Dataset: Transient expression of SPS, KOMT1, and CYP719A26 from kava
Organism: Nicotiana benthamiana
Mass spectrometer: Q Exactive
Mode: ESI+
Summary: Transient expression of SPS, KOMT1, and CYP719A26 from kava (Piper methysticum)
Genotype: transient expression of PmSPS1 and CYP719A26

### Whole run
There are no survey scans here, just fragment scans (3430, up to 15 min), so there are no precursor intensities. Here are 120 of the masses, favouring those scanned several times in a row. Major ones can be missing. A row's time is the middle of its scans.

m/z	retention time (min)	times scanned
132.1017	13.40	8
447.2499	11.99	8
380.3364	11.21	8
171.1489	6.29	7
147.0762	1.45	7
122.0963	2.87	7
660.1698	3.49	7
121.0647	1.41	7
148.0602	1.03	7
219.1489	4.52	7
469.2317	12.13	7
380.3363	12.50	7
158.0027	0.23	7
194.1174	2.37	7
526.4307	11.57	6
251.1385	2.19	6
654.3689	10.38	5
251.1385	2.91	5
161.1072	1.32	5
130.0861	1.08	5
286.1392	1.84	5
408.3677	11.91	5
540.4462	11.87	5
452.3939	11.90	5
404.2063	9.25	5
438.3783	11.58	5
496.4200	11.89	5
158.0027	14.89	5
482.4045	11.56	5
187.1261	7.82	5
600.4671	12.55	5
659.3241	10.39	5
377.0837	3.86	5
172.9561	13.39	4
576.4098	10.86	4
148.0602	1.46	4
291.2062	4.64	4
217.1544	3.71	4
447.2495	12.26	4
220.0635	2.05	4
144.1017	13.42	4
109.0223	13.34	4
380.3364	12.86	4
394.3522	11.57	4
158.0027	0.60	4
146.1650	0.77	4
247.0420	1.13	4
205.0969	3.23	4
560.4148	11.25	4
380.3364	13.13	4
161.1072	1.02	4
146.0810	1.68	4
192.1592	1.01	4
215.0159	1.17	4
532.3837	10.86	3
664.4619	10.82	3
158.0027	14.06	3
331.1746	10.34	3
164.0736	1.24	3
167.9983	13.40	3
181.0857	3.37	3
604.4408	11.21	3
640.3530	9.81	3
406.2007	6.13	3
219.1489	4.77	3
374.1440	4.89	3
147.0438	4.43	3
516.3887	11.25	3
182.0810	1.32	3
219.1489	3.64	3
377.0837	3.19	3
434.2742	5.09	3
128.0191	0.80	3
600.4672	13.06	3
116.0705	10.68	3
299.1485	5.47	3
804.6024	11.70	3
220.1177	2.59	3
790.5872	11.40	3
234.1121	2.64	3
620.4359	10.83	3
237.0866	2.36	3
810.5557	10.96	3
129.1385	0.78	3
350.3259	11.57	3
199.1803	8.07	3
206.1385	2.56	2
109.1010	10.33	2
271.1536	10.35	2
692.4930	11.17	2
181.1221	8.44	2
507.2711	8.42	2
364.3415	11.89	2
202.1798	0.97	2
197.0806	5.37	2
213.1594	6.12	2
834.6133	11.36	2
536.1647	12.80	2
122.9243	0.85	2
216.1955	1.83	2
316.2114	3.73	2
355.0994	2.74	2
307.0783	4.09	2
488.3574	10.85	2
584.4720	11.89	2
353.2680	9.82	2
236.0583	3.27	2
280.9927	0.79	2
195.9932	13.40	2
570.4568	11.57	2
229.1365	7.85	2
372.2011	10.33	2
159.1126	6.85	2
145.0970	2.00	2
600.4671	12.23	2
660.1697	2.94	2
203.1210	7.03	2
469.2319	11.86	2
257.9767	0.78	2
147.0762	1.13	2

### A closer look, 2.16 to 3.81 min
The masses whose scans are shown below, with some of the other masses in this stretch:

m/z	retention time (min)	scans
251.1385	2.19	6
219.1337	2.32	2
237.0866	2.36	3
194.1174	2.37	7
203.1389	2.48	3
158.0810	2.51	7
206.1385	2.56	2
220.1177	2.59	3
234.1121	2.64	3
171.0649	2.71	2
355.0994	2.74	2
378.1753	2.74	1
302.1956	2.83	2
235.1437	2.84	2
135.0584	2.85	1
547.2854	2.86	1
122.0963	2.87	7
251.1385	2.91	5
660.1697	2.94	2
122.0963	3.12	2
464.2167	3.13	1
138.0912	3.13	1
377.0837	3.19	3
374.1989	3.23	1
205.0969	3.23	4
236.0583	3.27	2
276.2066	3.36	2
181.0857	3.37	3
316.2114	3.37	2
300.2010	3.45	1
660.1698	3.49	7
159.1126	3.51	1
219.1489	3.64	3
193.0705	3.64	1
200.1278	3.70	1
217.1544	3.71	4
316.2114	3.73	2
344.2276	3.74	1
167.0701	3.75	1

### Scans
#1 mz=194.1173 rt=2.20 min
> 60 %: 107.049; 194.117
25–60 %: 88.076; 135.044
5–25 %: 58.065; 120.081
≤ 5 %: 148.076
Composition C11H16NO2+; not identified further.
Assigned peaks:
  194.117 C11H16NO2+ (precursor)
  135.044 C8H7O2+ (loss of C3H9N)
  120.081 C8H10N+ (loss of C3H6O2)
  107.049 C7H7O+ (loss of C4H9NO)
  88.076 C4H10NO+
  58.065 C3H8N+

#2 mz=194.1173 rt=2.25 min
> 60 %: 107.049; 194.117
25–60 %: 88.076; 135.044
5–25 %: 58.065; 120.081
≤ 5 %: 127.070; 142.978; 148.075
Composition C11H16NO2+; not identified further.
Assigned peaks:
  194.117 C11H16NO2+ (precursor)
  135.044 C8H7O2+ (loss of C3H9N)
  120.081 C8H10N+ (loss of C3H6O2)
  107.049 C7H7O+ (loss of C4H9NO)
  88.076 C4H10NO+
  58.065 C3H8N+
Possible structures for C11H16NO2 [M]+ (probability):
  C[N+](C)(C)C(=O)C(O)c1ccccc1 (in silico) (0.15)
  none of these (0.85)

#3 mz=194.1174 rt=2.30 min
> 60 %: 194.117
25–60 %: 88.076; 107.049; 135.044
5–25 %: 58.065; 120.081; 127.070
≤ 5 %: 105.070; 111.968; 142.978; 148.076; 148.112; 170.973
Composition C11H16NO2+; not identified further.
Assigned peaks:
  194.117 C11H16NO2+ (precursor)
  148.076 C9H10NO+ (loss of C2H6O)
  135.044 C8H7O2+ (loss of C3H9N)
  120.081 C8H10N+ (loss of C3H6O2)
  107.049 C7H7O+ (loss of C4H9NO)
  88.076 C4H10NO+
  58.065 C3H8N+

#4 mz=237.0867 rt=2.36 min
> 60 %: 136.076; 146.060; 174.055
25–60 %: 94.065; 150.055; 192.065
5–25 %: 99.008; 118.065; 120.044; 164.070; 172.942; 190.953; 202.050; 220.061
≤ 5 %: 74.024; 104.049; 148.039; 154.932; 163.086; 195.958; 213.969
[M+H]+, C11H12N2O4, C(N)(CC(=O)c1ccccc1NC=O)C(=O)O, Formylkynurenine [level 2].
Assigned peaks:
  220.061 C11H10NO4+ (loss of NH3)
  202.050 C11H8NO3+ (loss of H2O + NH3)
  192.065 C10H10NO3+ (loss of CH3NO)
  174.055 C10H8NO2+ (loss of CH5NO2)
  164.070 C9H10NO2+ (loss of C2H3NO2)
  163.086 C9H11N2O+ (loss of C2H2O3)
  150.055 C8H8NO2+ (loss of C3H5NO2)
  148.039 C8H6NO2+ (loss of C3H7NO2)
  146.060 C9H8NO+ (loss of C2H5NO3)
  136.076 C8H10NO+
  120.044 C7H6NO+
  118.065 C8H8N+
  104.049 C7H6N+
  99.008 C4H3O3+
  94.065 C6H8N+
  74.024 C2H4NO2+

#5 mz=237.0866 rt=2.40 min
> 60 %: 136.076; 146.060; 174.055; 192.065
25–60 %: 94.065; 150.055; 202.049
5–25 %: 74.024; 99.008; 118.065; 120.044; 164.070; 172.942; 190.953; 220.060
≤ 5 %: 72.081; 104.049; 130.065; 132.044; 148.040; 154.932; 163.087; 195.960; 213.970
Neutral formula C11H12N2O4 ([M+H]+); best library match Formylkynurenine, SMILES NC(CC(=O)c1ccccc1NC=O)C(=O)O. Compound class: Organooxygen compounds.
Assigned peaks:
  220.060 C11H10NO4+ (loss of NH3)
  202.049 C11H8NO3+ (loss of H2O + NH3)
  192.065 C10H10NO3+ (loss of CH3NO)
  174.055 C10H8NO2+ (loss of CH5NO2)
  164.070 C9H10NO2+ (loss of C2H3NO2)
  163.087 C9H11N2O+ (loss of C2H2O3)
  150.055 C8H8NO2+ (loss of C3H5NO2)
  148.040 C8H6NO2+ (loss of C3H7NO2)
  146.060 C9H8NO+ (loss of C2H5NO3)
  136.076 C8H10NO+
  132.044 C8H6NO+
  130.065 C9H8N+
  120.044 C7H6NO+
  118.065 C8H8N+
  104.049 C7H6N+
  99.008 C4H3O3+
  94.065 C6H8N+
  74.024 C2H4NO2+

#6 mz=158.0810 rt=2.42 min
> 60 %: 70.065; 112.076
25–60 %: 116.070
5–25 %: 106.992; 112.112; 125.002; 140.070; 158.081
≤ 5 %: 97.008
Composition C7H12NO3+; not identified further. Class: Carboxylic acids and derivatives.
Assigned peaks:
  158.081 C7H12NO3+ (precursor)
  140.070 C7H10NO2+ (loss of H2O)
  116.070 C5H10NO2+ (loss of C2H2O)
  112.076 C6H10NO+ (loss of CH2O2)
  70.065 C4H8N+ (loss of C3H4O3)

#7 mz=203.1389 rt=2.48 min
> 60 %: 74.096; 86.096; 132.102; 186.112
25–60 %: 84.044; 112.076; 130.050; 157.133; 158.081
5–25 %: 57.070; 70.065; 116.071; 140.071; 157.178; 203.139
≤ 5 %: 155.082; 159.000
C9H19N2O3+; most likely C9H18N2O3 as [M+H]+. No structure assigned. Class: Carboxylic acids and derivatives.
Assigned peaks:
  203.139 C9H19N2O3+ (precursor)
  186.112 C9H16NO3+ (loss of NH3)
  158.081 C7H12NO3+ (loss of C2H7N)
  157.133 C8H17N2O+ (loss of CH2O2)
  140.071 C7H10NO2+
  132.102 C6H14NO2+ (loss of C3H5NO)
  130.050 C5H8NO3+ (loss of C4H11N)
  116.071 C5H10NO2+ (loss of C4H9NO)
  112.076 C6H10NO+ (loss of C3H9NO2)
  86.096 C5H12N+
  84.044 C4H6NO+
  74.096 C4H12N+
  70.065 C4H8N+
  57.070 C4H9+
Possible structures for C9H18N2O3 [M+H]+ (probability):
  2-amino-5-(butylamino)-5-oxopentanoic acid, CCCCNC(=O)CCC(N)C(=O)O (0.05)
  2-amino-5-(2-methylpropylamino)-5-oxopentanoic acid, CC(C)CNC(=O)CCC(N)C(=O)O (in silico) (0.05)
  none of these (0.90)

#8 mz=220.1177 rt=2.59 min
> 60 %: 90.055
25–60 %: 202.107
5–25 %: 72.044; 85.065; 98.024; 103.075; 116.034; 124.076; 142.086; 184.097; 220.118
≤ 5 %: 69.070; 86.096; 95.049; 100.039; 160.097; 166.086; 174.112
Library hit: pantothenic acid; C9H17NO5; [M+H]+; O=C(NCCC(=O)O)C(O)C(C)(C)CO.
Assigned peaks:
  220.118 C9H18NO5+ (precursor)
  202.107 C9H16NO4+ (loss of H2O)
  184.097 C9H14NO3+ (loss of 2 H2O)
  174.112 C8H16NO3+ (loss of CH2O2)
  166.086 C9H12NO2+ (loss of 3 H2O)
  160.097 C7H14NO3+ (loss of C2H4O2)
  142.086 C7H12NO2+ (loss of C2H6O3)
  124.076 C7H10NO+
  116.034 C4H6NO3+
  103.075 C5H11O2+
  100.039 C4H6NO2+
  98.024 C4H4NO2+
  95.049 C6H7O+
  90.055 C3H8NO2+
  86.096 C5H12N+
  85.065 C5H9O+
  72.044 C3H6NO+
  69.070 C5H9+

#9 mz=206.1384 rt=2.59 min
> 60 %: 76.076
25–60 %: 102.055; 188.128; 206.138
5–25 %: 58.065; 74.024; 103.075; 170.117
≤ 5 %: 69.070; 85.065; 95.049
Putatively Dexpanthenol (C9H19NO4, [M+H]+): CC(C)(CO)C(O)C(=O)NCCCO. Class: Fatty Acyls.
Assigned peaks:
  206.138 C9H20NO4+ (precursor)
  188.128 C9H18NO3+ (loss of H2O)
  170.117 C9H16NO2+ (loss of 2 H2O)
  103.075 C5H11O2+
  102.055 C4H8NO2+
  95.049 C6H7O+
  85.065 C5H9O+
  76.076 C3H10NO+
  74.024 C2H4NO2+
  69.070 C5H9+
  58.065 C3H8N+

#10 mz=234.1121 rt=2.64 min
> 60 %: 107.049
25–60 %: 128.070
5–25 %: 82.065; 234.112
Composition C13H16NO3+; not identified further.
Assigned peaks:
  234.112 C13H16NO3+ (precursor)
  128.070 C6H10NO2+
  107.049 C7H7O+
  82.065 C5H8N+

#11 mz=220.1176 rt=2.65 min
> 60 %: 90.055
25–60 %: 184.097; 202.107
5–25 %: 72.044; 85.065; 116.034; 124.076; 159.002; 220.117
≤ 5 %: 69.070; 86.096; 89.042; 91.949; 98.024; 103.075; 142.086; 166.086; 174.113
pantothenic acid, C9H17NO5, [M+H]+, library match (level 2). SMILES CC(C)(CO)C(O)C(=O)NCCC(=O)O.
Assigned peaks:
  220.117 C9H18NO5+ (precursor)
  202.107 C9H16NO4+ (loss of H2O)
  184.097 C9H14NO3+ (loss of 2 H2O)
  174.113 C8H16NO3+ (loss of CH2O2)
  166.086 C9H12NO2+ (loss of 3 H2O)
  142.086 C7H12NO2+ (loss of C2H6O3)
  124.076 C7H10NO+
  116.034 C4H6NO3+
  103.075 C5H11O2+
  98.024 C4H4NO2+
  90.055 C3H8NO2+
  85.065 C5H9O+
  72.044 C3H6NO+
  69.070 C5H9+

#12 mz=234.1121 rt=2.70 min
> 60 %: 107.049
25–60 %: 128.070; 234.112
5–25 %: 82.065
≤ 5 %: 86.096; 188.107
Composition C13H16NO3+; not identified further.
Assigned peaks:
  234.112 C13H16NO3+ (precursor)
  128.070 C6H10NO2+
  107.049 C7H7O+
  82.065 C5H8N+

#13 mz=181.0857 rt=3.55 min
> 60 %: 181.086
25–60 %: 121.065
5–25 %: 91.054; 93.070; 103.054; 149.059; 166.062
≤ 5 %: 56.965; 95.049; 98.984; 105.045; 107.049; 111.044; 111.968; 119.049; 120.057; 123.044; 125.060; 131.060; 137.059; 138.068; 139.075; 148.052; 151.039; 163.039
Composition C10H13O3+; not identified further.
Assigned peaks:
  181.086 C10H13O3+ (precursor)
  166.062 C9H10O3+•
  151.039 C8H7O3+ (loss of C2H6)
  149.059 C9H9O2+ (loss of CH4O)
  138.068 C8H10O2+•
  137.059 C8H9O2+ (loss of C2H4O)
  125.060 C7H9O2+ (loss of C3H4O)
  121.065 C8H9O+ (loss of C2H4O2)
  119.049 C8H7O+ (loss of C2H6O2)
  103.054 C8H7+ (loss of C2H6O3)
  95.049 C6H7O+ (loss of C4H6O2)
  93.070 C7H9+ (loss of C3H4O3)
  91.054 C7H7+ (loss of C3H6O3)
Possible structures for C10H14O4 [M+H-H2O]+ (probability):
  1-(4-hydroxy-3,5-dimethoxyphenyl)ethanol, COc1cc(C(C)O)cc(OC)c1O (0.18)
  4-(2-hydroxyethyl)-2,6-dimethoxyphenol, COc1cc(CCO)cc(OC)c1O (0.04)
  none of these (0.78)

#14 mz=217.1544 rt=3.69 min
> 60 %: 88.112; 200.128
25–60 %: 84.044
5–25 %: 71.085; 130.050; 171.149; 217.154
C10H21N2O3+; most likely C10H20N2O3 as [M+H]+. No structure assigned. Class: Carboxylic acids and derivatives.
Assigned peaks:
  217.154 C10H21N2O3+ (precursor)
  200.128 C10H18NO3+ (loss of NH3)
  171.149 C9H19N2O+ (loss of CH2O2)
  130.050 C5H8NO3+ (loss of C5H13N)
  88.112 C5H14N+
  84.044 C4H6NO+
  71.085 C5H11+
Possible structures for C10H20N2O3 [M+H]+ (probability):
  2-amino-5-oxo-5-(pentylamino)pentanoic acid, CCCCCNC(=O)CCC(N)C(=O)O (0.17)
  CC(C)CCNC(=O)CCC(N)C(=O)O (in silico) (0.08)
  2-amino-5-(2-methylbutylamino)-5-oxopentanoic acid, CCC(C)CNC(=O)CCC(N)C(=O)O (in silico) (0.05)
  none of these (0.70)

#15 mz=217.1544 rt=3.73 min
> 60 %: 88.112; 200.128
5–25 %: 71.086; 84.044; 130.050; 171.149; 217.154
C10H21N2O3+; most likely C10H20N2O3 as [M+H]+. No structure assigned. Class: Carboxylic acids and derivatives.
Assigned peaks:
  217.154 C10H21N2O3+ (precursor)
  200.128 C10H18NO3+ (loss of NH3)
  171.149 C9H19N2O+ (loss of CH2O2)
  130.050 C5H8NO3+ (loss of C5H13N)
  88.112 C5H14N+
  84.044 C4H6NO+
  71.086 C5H11+
Possible structures for C10H20N2O3 [M+H]+ (probability):
  2-amino-5-oxo-5-(pentylamino)pentanoic acid, CCCCCNC(=O)CCC(N)C(=O)O (0.17)
  CC(C)CCNC(=O)CCC(N)C(=O)O (in silico) (0.08)
  2-amino-5-(2-methylbutylamino)-5-oxopentanoic acid, CCC(C)CNC(=O)CCC(N)C(=O)O (in silico) (0.05)
  none of these (0.70)

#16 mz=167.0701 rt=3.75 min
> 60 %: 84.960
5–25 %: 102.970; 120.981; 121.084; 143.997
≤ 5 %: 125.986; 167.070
Composition C9H11O3+; not identified further. This scan alone may not settle the call. Some main peaks are unassigned, so the spectrum may be mixed.

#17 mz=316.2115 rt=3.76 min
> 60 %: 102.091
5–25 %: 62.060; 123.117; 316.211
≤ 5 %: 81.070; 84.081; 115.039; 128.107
C16H30NO5+; most likely C16H29NO5 as [M+H]+. No structure assigned. Class: Fatty Acyls.
Assigned peaks:
  316.211 C16H30NO5+ (precursor)
  123.117 C9H15+
  102.091 C5H12NO+
  62.060 C2H8NO+
Possible structures for C16H29NO5 [M+H]+ (probability):
  COC(=O)CCC(=O)OCCN1C(C)(C)CC(O)CC1(C)C (0.11)
  CC1(C)CC(OC(=O)CCCC(=O)O)CC(C)(C)N1CCO (in silico) (0.03)
  COC(=O)CCC(=O)OC1CC(C)(C)N(CCO)C(C)(C)C1 (in silico) (0.03)
  none of these (0.83)

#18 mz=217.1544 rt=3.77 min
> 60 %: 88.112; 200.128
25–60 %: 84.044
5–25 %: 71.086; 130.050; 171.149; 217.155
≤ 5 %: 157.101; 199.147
C10H21N2O3+; most likely C10H20N2O3 as [M+H]+. No structure assigned. Class: Carboxylic acids and derivatives.
Assigned peaks:
  217.155 C10H21N2O3+ (precursor)
  200.128 C10H18NO3+ (loss of NH3)
  171.149 C9H19N2O+ (loss of CH2O2)
  130.050 C5H8NO3+ (loss of C5H13N)
  88.112 C5H14N+
  84.044 C4H6NO+
  71.086 C5H11+
Possible structures for C10H20N2O3 [M+H]+ (probability):
  2-amino-5-oxo-5-(pentylamino)pentanoic acid, CCCCCNC(=O)CCC(N)C(=O)O (0.17)
  CC(C)CCNC(=O)CCC(N)C(=O)O (in silico) (0.08)
  2-amino-5-(2-methylbutylamino)-5-oxopentanoic acid, CCC(C)CNC(=O)CCC(N)C(=O)O (in silico) (0.05)
  none of these (0.70)

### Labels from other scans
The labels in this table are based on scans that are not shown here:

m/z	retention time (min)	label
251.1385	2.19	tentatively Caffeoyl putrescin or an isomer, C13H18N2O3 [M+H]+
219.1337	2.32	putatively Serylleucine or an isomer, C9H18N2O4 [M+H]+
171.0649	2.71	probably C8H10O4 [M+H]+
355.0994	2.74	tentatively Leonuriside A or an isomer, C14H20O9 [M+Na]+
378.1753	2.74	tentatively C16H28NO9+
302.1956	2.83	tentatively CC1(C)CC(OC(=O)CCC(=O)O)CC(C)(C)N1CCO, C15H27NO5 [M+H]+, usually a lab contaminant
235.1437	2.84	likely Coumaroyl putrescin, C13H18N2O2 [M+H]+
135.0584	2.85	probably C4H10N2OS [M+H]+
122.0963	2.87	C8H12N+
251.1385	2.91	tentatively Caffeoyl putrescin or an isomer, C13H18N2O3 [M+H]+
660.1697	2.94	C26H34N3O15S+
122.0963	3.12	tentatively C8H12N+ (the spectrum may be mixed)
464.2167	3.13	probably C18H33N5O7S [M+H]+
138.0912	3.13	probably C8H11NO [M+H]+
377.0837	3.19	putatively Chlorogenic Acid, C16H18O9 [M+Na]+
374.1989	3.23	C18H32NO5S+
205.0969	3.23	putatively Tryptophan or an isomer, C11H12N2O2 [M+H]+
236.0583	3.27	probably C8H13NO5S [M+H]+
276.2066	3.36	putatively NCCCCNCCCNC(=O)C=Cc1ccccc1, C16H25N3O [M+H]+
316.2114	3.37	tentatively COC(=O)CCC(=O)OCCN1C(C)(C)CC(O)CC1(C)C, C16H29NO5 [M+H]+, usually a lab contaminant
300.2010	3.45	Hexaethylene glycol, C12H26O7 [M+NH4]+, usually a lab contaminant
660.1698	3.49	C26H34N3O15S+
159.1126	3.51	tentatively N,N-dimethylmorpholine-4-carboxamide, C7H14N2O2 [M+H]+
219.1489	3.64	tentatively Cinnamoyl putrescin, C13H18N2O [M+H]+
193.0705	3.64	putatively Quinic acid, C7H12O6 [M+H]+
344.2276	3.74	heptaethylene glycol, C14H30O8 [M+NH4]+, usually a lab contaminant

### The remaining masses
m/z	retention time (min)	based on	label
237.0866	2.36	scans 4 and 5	putatively Formylkynurenine, C11H12N2O4 [M+H]+
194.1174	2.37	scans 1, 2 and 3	C11H16NO2+
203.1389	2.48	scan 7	probably C9H18N2O3 [M+H]+
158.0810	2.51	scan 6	C7H12NO3+
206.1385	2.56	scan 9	putatively Dexpanthenol, C9H19NO4 [M+H]+
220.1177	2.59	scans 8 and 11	putatively pantothenic acid, C9H17NO5 [M+H]+
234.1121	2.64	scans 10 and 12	C13H16NO3+
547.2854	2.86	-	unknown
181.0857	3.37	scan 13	C10H13O3+
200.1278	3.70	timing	probably [M+H-NH3]+ of the molecule that gives 217.1544 (C10H20N2O3)
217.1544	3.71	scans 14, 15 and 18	probably C10H20N2O3 [M+H]+
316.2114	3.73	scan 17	probably C16H29NO5 [M+H]+
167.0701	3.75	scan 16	probably C9H11O3+ (the spectrum may be mixed)

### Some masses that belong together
- At 3.71 min, 2 masses probably come from one molecule, C10H20N2O3: 217.1544 [M+H]+ and 200.1278 [M+H-NH3]+.